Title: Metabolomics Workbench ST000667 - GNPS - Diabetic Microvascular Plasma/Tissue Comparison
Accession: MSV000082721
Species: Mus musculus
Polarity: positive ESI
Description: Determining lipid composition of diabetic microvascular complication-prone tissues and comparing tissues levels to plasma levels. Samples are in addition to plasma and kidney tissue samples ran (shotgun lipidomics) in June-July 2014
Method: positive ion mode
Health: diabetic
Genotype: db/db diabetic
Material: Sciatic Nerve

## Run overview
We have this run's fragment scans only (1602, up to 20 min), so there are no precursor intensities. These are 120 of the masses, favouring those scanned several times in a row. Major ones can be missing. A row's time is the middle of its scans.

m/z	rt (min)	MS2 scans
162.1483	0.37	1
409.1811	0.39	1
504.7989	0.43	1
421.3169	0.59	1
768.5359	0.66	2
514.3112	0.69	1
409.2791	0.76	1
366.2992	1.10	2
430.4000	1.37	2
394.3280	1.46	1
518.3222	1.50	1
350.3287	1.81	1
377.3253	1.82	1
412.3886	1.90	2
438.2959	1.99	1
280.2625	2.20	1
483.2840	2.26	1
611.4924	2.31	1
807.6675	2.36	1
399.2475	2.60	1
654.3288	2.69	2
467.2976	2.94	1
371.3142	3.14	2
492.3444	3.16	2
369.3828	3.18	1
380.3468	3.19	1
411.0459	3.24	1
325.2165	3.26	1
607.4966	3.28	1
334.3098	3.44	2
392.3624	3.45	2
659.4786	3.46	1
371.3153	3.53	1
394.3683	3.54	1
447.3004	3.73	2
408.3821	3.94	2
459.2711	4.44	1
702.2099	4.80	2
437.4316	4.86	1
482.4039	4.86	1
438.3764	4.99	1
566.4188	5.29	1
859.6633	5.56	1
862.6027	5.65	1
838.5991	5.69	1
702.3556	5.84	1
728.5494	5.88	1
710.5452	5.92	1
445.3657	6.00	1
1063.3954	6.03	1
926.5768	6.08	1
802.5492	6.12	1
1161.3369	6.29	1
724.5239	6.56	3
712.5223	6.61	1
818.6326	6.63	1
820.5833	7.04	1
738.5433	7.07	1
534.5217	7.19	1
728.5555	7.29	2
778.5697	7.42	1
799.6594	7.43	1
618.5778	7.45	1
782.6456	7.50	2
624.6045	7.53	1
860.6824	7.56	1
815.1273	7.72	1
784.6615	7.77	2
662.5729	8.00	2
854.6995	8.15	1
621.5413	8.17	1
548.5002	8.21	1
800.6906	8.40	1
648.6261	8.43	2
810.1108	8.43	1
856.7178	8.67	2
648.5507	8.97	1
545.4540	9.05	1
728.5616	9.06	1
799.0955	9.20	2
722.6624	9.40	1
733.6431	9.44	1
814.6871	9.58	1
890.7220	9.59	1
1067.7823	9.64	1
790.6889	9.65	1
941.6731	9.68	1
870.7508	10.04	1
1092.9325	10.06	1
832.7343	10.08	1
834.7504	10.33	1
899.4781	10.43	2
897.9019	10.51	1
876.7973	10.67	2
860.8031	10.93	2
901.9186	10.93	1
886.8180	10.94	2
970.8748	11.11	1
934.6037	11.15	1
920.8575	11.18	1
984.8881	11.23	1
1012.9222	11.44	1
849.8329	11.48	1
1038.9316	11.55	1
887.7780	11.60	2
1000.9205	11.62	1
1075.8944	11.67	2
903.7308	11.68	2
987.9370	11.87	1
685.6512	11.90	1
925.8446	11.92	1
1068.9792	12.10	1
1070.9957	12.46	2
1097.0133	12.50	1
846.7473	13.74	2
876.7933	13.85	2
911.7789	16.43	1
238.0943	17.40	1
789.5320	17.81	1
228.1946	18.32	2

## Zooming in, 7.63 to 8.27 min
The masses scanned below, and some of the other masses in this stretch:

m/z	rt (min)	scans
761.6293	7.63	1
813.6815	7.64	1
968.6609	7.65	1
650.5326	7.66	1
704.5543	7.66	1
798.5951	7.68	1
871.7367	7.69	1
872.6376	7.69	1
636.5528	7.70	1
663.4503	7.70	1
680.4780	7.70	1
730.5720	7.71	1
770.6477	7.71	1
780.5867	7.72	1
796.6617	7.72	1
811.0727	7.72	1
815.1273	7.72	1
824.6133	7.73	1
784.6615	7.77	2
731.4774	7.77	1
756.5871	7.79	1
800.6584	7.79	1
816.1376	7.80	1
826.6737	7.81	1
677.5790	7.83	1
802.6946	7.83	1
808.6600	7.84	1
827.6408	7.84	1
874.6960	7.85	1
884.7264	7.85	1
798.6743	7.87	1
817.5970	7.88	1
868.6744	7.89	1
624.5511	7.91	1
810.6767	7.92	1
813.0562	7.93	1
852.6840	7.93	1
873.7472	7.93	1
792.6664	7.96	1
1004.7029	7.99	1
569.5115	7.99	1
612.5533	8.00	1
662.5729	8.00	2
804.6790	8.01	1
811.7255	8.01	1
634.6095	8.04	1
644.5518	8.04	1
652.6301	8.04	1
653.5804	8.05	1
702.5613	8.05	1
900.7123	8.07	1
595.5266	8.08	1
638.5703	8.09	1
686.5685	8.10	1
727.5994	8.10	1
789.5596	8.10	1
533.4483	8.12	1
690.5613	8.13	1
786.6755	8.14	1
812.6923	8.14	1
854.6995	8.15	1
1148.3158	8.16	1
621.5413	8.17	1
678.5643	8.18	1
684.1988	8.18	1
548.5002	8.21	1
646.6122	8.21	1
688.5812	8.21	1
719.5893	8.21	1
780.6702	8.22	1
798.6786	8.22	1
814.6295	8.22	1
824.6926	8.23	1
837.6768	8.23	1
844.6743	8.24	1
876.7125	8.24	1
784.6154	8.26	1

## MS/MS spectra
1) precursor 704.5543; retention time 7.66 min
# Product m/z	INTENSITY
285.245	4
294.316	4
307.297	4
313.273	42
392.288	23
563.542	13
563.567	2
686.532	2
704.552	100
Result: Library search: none. Formula candidates: C41H74N3O6+ 0.09. Neutral losses: C2H8NO4P to 563.542.

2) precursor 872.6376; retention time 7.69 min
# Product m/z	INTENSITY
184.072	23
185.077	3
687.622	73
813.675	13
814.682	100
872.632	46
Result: The ion is C48H91NO10P+.

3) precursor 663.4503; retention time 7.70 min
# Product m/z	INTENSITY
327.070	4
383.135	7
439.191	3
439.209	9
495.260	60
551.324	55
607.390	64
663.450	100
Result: Tentative composition C42H64O4P+. Another ion of the same compound would help confirm this.

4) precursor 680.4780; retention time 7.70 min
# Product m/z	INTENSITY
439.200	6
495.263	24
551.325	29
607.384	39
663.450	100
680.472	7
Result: The ion is C42H67NO4P+. Another ion of the same compound would help confirm this.

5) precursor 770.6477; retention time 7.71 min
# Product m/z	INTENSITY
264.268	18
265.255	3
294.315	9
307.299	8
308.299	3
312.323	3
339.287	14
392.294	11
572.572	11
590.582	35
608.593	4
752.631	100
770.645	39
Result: The ion is C45H88NO8+.

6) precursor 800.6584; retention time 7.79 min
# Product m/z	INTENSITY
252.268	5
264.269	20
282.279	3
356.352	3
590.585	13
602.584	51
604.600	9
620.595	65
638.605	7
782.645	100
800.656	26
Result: The ion is C46H90NO9+. Class: Fatty Acyls.
Peak assignments:
- 252.268 = C17H34N+
- 264.269 = C18H34N+
- 590.585 = C39H76NO2+
- 602.584 = C40H76NO2+
- 604.600 = C40H78NO2+
- 620.595 = C40H78NO3+
- 638.605 = C40H80NO4+
- 800.656 = C46H90NO9+ precursor

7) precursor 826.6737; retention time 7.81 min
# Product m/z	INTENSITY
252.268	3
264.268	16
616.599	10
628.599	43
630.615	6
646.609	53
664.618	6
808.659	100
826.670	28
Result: The ion is C48H92NO9+.
Peak assignments:
- 264.268 = C18H34N+
- 630.615 = C42H80NO2+
- 646.609 = C46H78O+•
- 826.670 = C48H92NO9+ precursor

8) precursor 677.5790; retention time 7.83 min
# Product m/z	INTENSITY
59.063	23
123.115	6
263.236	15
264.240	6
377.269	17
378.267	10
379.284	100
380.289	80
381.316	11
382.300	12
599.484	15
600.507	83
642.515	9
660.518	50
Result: Tentative composition C41H77N2O5+. Another ion of the same compound would help confirm this.

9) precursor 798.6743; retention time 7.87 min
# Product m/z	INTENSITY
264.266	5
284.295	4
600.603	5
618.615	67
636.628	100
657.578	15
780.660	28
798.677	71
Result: Probably HexCer 41:1;O2, C47H91NO8, as [M+H]+.
Peak assignments:
- 284.295 = C18H38NO+
- 618.615 = C41H80NO2+
- 636.628 = C41H82NO3+
- 798.677 = C47H92NO8+ precursor

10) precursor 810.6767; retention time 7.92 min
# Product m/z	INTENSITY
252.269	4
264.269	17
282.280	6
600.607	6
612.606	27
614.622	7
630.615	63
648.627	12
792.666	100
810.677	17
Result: The ion is C48H92NO8+. Class: Sphingolipids.
Peak assignments:
- 252.269 = C17H34N+
- 264.269 = C18H34N+
- 282.280 = C18H36NO+
- 600.607 = C41H78NO+
- 614.622 = C42H80NO+
- 630.615 = C42H80NO2+
- 648.627 = C42H82NO3+
- 810.677 = C48H92NO8+ precursor

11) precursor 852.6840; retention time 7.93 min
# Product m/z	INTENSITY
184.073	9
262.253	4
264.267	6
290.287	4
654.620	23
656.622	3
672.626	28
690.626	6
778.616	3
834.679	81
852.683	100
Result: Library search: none. No formula scored well. Neutral losses: H2O to 834.679, C6H12O6 to 672.626.

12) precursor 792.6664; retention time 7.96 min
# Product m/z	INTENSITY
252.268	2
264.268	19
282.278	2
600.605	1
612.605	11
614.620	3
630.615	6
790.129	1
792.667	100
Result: Tentatively the lipid HexCer 42:2;O2 (C48H91NO8, [M+H-H2O]+).
Peak assignments:
- 252.268 = C17H34N+
- 264.268 = C18H34N+
- 282.278 = C18H36NO+
- 600.605 = C41H78NO+
- 614.620 = C42H80NO+
- 630.615 = C42H80NO2+
- 792.667 = C48H90NO7+ precursor

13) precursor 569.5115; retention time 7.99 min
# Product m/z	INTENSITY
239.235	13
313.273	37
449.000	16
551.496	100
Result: The ion is C35H69O5+. This scan alone may not settle the call.

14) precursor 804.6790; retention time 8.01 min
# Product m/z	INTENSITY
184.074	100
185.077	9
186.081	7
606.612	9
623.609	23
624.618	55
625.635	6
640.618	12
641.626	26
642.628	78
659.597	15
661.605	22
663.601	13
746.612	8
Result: Lipid: PC O-38:0 (C46H94NO7P, [M+H]+).
Peak assignments:
- 184.074 = C5H15NO4P+
- 623.609 = C44H79O+
- 641.626 = C44H81O2+
- 659.597 = C43H79O4+

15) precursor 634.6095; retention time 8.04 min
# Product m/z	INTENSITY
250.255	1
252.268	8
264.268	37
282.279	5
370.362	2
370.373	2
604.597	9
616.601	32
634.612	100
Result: Level 3: Cer 18:1;O2/23:1 | C41H79NO3 | [M+H]+. Double-bond positions are not determined.
Peak assignments:
- 252.268 = C17H34N+
- 264.268 = C18H34N+
- 282.279 = C18H36NO+
- 616.601 = C41H78NO2+ (H2O lost)
- 634.612 = C41H80NO3+ precursor

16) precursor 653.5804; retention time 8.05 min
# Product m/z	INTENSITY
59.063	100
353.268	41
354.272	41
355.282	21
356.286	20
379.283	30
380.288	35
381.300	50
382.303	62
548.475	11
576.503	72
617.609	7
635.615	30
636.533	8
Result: The ion is C39H77N2O5+. Another ion of the same compound would help confirm this.

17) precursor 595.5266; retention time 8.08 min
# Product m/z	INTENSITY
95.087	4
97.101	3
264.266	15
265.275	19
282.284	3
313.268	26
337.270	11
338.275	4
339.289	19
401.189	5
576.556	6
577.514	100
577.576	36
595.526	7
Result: The ion is C37H71O5+. This scan alone may not settle the call.

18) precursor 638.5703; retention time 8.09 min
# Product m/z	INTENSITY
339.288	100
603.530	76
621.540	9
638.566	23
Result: Level 3: DG 18:1_18:1 | C39H72O5 | [M+NH4]+.
Peak assignments:
- 339.288 = C21H39O3+
- 638.566 = C39H76NO5+ precursor

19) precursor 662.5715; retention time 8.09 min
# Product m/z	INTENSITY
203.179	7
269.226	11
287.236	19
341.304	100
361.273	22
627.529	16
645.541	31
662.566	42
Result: Level 3: DG 18:0_20:4 | C41H72O5 | [M+NH4]+.
Peak assignments:
- 203.179 = C15H23+
- 269.226 = C20H29+
- 287.236 = C20H31O+
- 341.304 = C21H41O3+
- 361.273 = C23H37O3+
- 662.566 = C41H76NO5+ precursor

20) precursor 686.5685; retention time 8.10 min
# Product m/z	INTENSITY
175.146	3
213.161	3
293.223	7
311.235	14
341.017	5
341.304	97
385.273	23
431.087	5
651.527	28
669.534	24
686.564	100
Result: Precursor ion composition C43H76NO5+; no structure assigned.
Peak assignments:
- 341.304 = C21H41O3+
- 385.273 = C25H37O3+

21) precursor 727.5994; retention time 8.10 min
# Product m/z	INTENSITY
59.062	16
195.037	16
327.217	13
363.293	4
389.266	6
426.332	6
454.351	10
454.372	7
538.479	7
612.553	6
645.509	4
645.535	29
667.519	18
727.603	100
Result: Tentative composition C45H79N2O5+. Another ion of the same compound would help confirm this.
Peak assignments:
- 327.217 = C18H31O5+
- 363.293 = C26H37N+•
- 454.351 = C26H48NO5+
- 538.479 = C37H62O2+•
- 645.509 = C43H67NO3+•
- 645.535 = C43H69N2O2+
- 667.519 = C42H69NO5+•
- 727.603 = C45H79N2O5+ precursor

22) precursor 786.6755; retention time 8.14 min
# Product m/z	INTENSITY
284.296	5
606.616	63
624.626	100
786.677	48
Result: [M+H]+ of C46H91NO8. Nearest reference: HexCer 40:0;O2; the fit is partial. Class: hexosylceramide.
Peak assignments:
- 284.296 = C18H38NO+
- 606.616 = C40H80NO2+
- 624.626 = C40H82NO3+
- 786.677 = C46H92NO8+ precursor

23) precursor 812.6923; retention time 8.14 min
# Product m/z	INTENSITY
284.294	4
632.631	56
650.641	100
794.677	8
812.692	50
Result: C48H94NO8+; most likely C48H93NO8 as [M+H]+. No structure assigned. Class: Sphingolipids.
Peak assignments:
- 284.294 = C18H38NO+
- 632.631 = C42H82NO2+
- 650.641 = C42H84NO3+
- 812.692 = C48H94NO8+ precursor

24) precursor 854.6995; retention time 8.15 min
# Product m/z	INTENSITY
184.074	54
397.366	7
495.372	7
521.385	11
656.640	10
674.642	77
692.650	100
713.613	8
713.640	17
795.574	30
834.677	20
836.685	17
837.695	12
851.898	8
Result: ether phosphatidylcholine; PC O-42:3; C50H96NO7P; [M+H]+. Only the total of carbons and double bonds is known.
Peak assignments:
- 184.074 = C5H15NO4P+
- 397.366 = C25H49O3+
- 836.685 = C50H95NO6P+ (H2O lost)
- 837.695 = C50H96NO6P+•

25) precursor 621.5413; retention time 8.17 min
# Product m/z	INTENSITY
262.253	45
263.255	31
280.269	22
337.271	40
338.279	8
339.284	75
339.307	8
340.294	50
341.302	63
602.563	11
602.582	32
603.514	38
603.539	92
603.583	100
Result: Comes out with scan 18, and the two masses fit one molecule, C39H72O5, as [M+NH4]+ there and [M+H]+ here. The ion is then C39H73O5+.

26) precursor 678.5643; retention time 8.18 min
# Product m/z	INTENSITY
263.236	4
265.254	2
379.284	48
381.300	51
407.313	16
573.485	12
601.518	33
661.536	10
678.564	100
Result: Tentative composition C41H76NO6+.
Peak assignments:
- 263.236 = C18H31O+
- 379.284 = C23H39O4+
- 381.300 = C23H41O4+
- 573.485 = C37H65O4+
- 601.518 = C39H69O4+ (C2H7NO2 lost)
- 661.536 = C41H73O6+ (NH3 lost)
- 678.564 = C41H76NO6+ precursor

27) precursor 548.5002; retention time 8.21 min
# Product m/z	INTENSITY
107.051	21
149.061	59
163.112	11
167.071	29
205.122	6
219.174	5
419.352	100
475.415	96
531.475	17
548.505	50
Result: The ion is C35H66NO3+. Class: Fatty Acyls.
Peak assignments:
- 149.061 = C9H9O2+
- 163.112 = C11H15O+
- 167.071 = C9H11O3+
- 205.122 = C13H17O2+
- 219.174 = C15H23O+
- 419.352 = C27H47O3+
- 475.415 = C31H55O3+ (C4H11N lost)
- 531.475 = C35H63O3+ (NH3 lost)
- 548.505 = C35H66NO3+ precursor

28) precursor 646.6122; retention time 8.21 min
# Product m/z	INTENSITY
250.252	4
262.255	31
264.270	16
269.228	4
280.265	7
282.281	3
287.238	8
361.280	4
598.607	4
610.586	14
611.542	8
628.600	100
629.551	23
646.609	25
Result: C42H80NO3+; most likely C42H79NO3 as [M+H]+. No structure assigned. Class: Sphingolipids.
Peak assignments:
- 262.255 = C18H32N+
- 264.270 = C18H34N+
- 280.265 = C18H34NO+
- 287.238 = C20H31O+
- 628.600 = C42H78NO2+ (H2O lost)
- 646.609 = C42H80NO3+ precursor

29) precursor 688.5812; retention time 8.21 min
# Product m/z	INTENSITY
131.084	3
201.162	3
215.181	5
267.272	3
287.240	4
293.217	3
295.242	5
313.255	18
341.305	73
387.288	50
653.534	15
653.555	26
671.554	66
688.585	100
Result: The ion is C43H78NO5+. Class: Glycerolipids.
Peak assignments:
- 295.242 = C22H31+
- 341.305 = C21H41O3+
- 387.288 = C25H39O3+
- 653.555 = C43H73O4+ (H2O + NH3 lost)
- 688.585 = C43H78NO5+ precursor

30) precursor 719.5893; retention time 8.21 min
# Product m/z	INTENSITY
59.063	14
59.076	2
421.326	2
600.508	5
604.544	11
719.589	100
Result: Tentative composition C43H79N2O6+. Another ion of the same compound would help confirm this.
Peak assignments:
- 421.326 = C21H45N2O6+
- 604.544 = C42H70NO+
- 719.589 = C43H79N2O6+ precursor

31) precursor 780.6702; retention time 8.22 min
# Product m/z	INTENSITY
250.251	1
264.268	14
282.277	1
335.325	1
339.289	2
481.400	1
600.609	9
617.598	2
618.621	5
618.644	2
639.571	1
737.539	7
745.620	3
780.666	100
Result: C47H90NO7+; most likely C47H91NO8 as [M+H-H2O]+. No structure assigned.
Peak assignments:
- 264.268 = C18H34N+
- 339.289 = C21H39O3+
- 600.609 = C41H78NO+
- 618.621 = C41H80NO2+
- 780.666 = C47H90NO7+ precursor

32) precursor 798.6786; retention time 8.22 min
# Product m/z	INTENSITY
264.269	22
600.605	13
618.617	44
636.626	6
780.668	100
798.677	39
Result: Elutes with scan 31, and the two masses fit one molecule, C47H91NO8, as [M+H-H2O]+ there and [M+H]+ here. So this ion is probably C47H92NO8+.
Peak assignments:
- 264.269 = C18H34N+
- 600.605 = C41H78NO+
- 618.617 = C41H80NO2+
- 636.626 = C41H82NO3+
- 780.668 = C47H90NO7+ (H2O lost)
- 798.677 = C47H92NO8+ precursor

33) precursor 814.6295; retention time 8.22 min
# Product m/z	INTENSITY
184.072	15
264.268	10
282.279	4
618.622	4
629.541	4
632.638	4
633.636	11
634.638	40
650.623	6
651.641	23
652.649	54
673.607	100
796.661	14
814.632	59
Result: The ion is C46H89NO8P+. Class: Glycerophospholipids.
Peak assignments:
- 184.072 = C5H15NO4P+
- 264.268 = C18H34N+
- 650.623 = C45H80NO+
- 814.632 = C46H89NO8P+ precursor

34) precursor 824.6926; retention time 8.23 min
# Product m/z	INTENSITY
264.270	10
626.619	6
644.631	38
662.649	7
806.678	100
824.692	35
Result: The ion is C49H94NO8+.

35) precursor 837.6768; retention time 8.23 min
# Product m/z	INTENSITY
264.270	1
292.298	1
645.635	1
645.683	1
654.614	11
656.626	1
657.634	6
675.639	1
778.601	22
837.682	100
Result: Comes out with scan 24, and the two masses fit one molecule, C50H96NO7P, as [M+H]+ there and [M+H-NH3]+ here. Going by this scan only: The ion is C47H95N2NaO6P+.

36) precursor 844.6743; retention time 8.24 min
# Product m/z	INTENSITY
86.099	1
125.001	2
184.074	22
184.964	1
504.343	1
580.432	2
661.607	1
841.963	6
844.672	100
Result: PC 40:1, C48H94NO8P, [M+H]+; phosphatidylcholine by its class-specific fragments.
Peak assignments:
- 184.074 = C5H15NO4P+
- 580.432 = C30H63NO7P+
- 844.672 = C48H95NO8P+ precursor

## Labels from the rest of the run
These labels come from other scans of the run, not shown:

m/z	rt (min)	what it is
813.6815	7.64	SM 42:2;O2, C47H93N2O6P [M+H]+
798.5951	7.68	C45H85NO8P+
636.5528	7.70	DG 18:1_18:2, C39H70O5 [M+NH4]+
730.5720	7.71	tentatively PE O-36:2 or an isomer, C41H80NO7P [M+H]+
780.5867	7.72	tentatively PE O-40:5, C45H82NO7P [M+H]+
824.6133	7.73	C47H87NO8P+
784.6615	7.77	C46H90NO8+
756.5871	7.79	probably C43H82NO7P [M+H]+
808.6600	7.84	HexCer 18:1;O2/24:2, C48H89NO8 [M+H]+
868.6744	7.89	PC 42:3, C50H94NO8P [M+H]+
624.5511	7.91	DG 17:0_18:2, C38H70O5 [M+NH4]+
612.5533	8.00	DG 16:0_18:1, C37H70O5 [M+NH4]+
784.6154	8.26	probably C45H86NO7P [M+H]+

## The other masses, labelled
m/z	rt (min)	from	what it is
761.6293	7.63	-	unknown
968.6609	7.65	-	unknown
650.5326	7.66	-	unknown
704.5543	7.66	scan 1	unknown
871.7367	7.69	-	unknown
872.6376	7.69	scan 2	probably C48H91NO10P+
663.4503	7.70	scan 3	tentatively C42H64O4P+
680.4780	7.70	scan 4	probably C42H67NO4P+
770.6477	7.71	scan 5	probably C45H88NO8+
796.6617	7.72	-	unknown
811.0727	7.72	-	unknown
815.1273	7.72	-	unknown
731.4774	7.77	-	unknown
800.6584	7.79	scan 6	C46H90NO9+
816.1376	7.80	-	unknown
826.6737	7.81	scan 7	C48H92NO9+
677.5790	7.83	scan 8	tentatively C41H77N2O5+
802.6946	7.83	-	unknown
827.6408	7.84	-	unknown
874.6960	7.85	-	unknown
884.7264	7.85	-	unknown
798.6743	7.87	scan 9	likely HexCer 41:1;O2, C47H91NO8 [M+H]+
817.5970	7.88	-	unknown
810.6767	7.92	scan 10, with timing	probably [M+H]+ of the molecule that gives 792.6664 (tentatively HexCer 42:2;O2)
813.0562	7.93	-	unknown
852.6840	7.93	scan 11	unknown
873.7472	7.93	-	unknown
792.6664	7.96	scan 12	tentatively HexCer 42:2;O2, C48H91NO8 [M+H-H2O]+
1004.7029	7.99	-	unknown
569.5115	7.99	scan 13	probably C35H69O5+
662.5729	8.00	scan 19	DG 18:0_20:4, C41H72O5 [M+NH4]+
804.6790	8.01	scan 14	PC O-38:0, C46H94NO7P [M+H]+
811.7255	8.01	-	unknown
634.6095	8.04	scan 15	Cer 18:1;O2/23:1, C41H79NO3 [M+H]+
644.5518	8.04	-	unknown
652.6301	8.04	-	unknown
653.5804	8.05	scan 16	probably C39H77N2O5+
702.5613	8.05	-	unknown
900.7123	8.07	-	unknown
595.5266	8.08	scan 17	probably C37H71O5+
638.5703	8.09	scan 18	DG 18:1_18:1, C39H72O5 [M+NH4]+
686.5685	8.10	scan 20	C43H76NO5+
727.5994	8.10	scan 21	tentatively C45H79N2O5+
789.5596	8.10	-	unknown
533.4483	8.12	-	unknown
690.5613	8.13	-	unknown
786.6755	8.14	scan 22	tentatively HexCer 40:0;O2 or an isomer, C46H91NO8 [M+H]+
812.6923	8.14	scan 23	probably C48H93NO8 [M+H]+
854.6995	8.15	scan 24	PC O-42:3, C50H96NO7P [M+H]+
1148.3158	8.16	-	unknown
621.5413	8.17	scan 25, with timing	probably [M+H]+ of the molecule that gives 638.5703 (DG 18:1_18:1)
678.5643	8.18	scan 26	tentatively C41H76NO6+
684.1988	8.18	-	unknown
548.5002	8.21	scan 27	C35H66NO3+
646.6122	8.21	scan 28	probably C42H79NO3 [M+H]+
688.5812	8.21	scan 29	C43H78NO5+
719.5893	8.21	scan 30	tentatively C43H79N2O6+
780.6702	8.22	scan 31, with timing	probably [M+H-H2O]+ of the molecule that gives 798.6786 (C47H91NO8)
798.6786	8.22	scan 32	probably C47H91NO8 [M+H]+
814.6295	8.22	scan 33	C46H89NO8P+
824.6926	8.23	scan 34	probably C49H94NO8+
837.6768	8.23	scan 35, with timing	probably C47H95N2NaO6P+, though it may just be [M+H-NH3]+ of the molecule that gives 854.6995 (PC O-42:3)
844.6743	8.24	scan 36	PC 40:1, C48H94NO8P [M+H]+
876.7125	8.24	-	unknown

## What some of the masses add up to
- At 7.96 min, 2 masses probably come from one molecule, tentatively HexCer 42:2;O2 (C48H91NO8): 792.6664 [M+H-H2O]+ and 810.6767 [M+H]+.
- At 8.09 min, 2 masses probably come from one molecule, DG 18:1_18:1 (C39H72O5): 638.5703 [M+NH4]+ and 621.5413 [M+H]+.
- At 8.22 min, 2 masses probably come from one molecule, C47H91NO8: 798.6786 [M+H]+ and 780.6702 [M+H-H2O]+.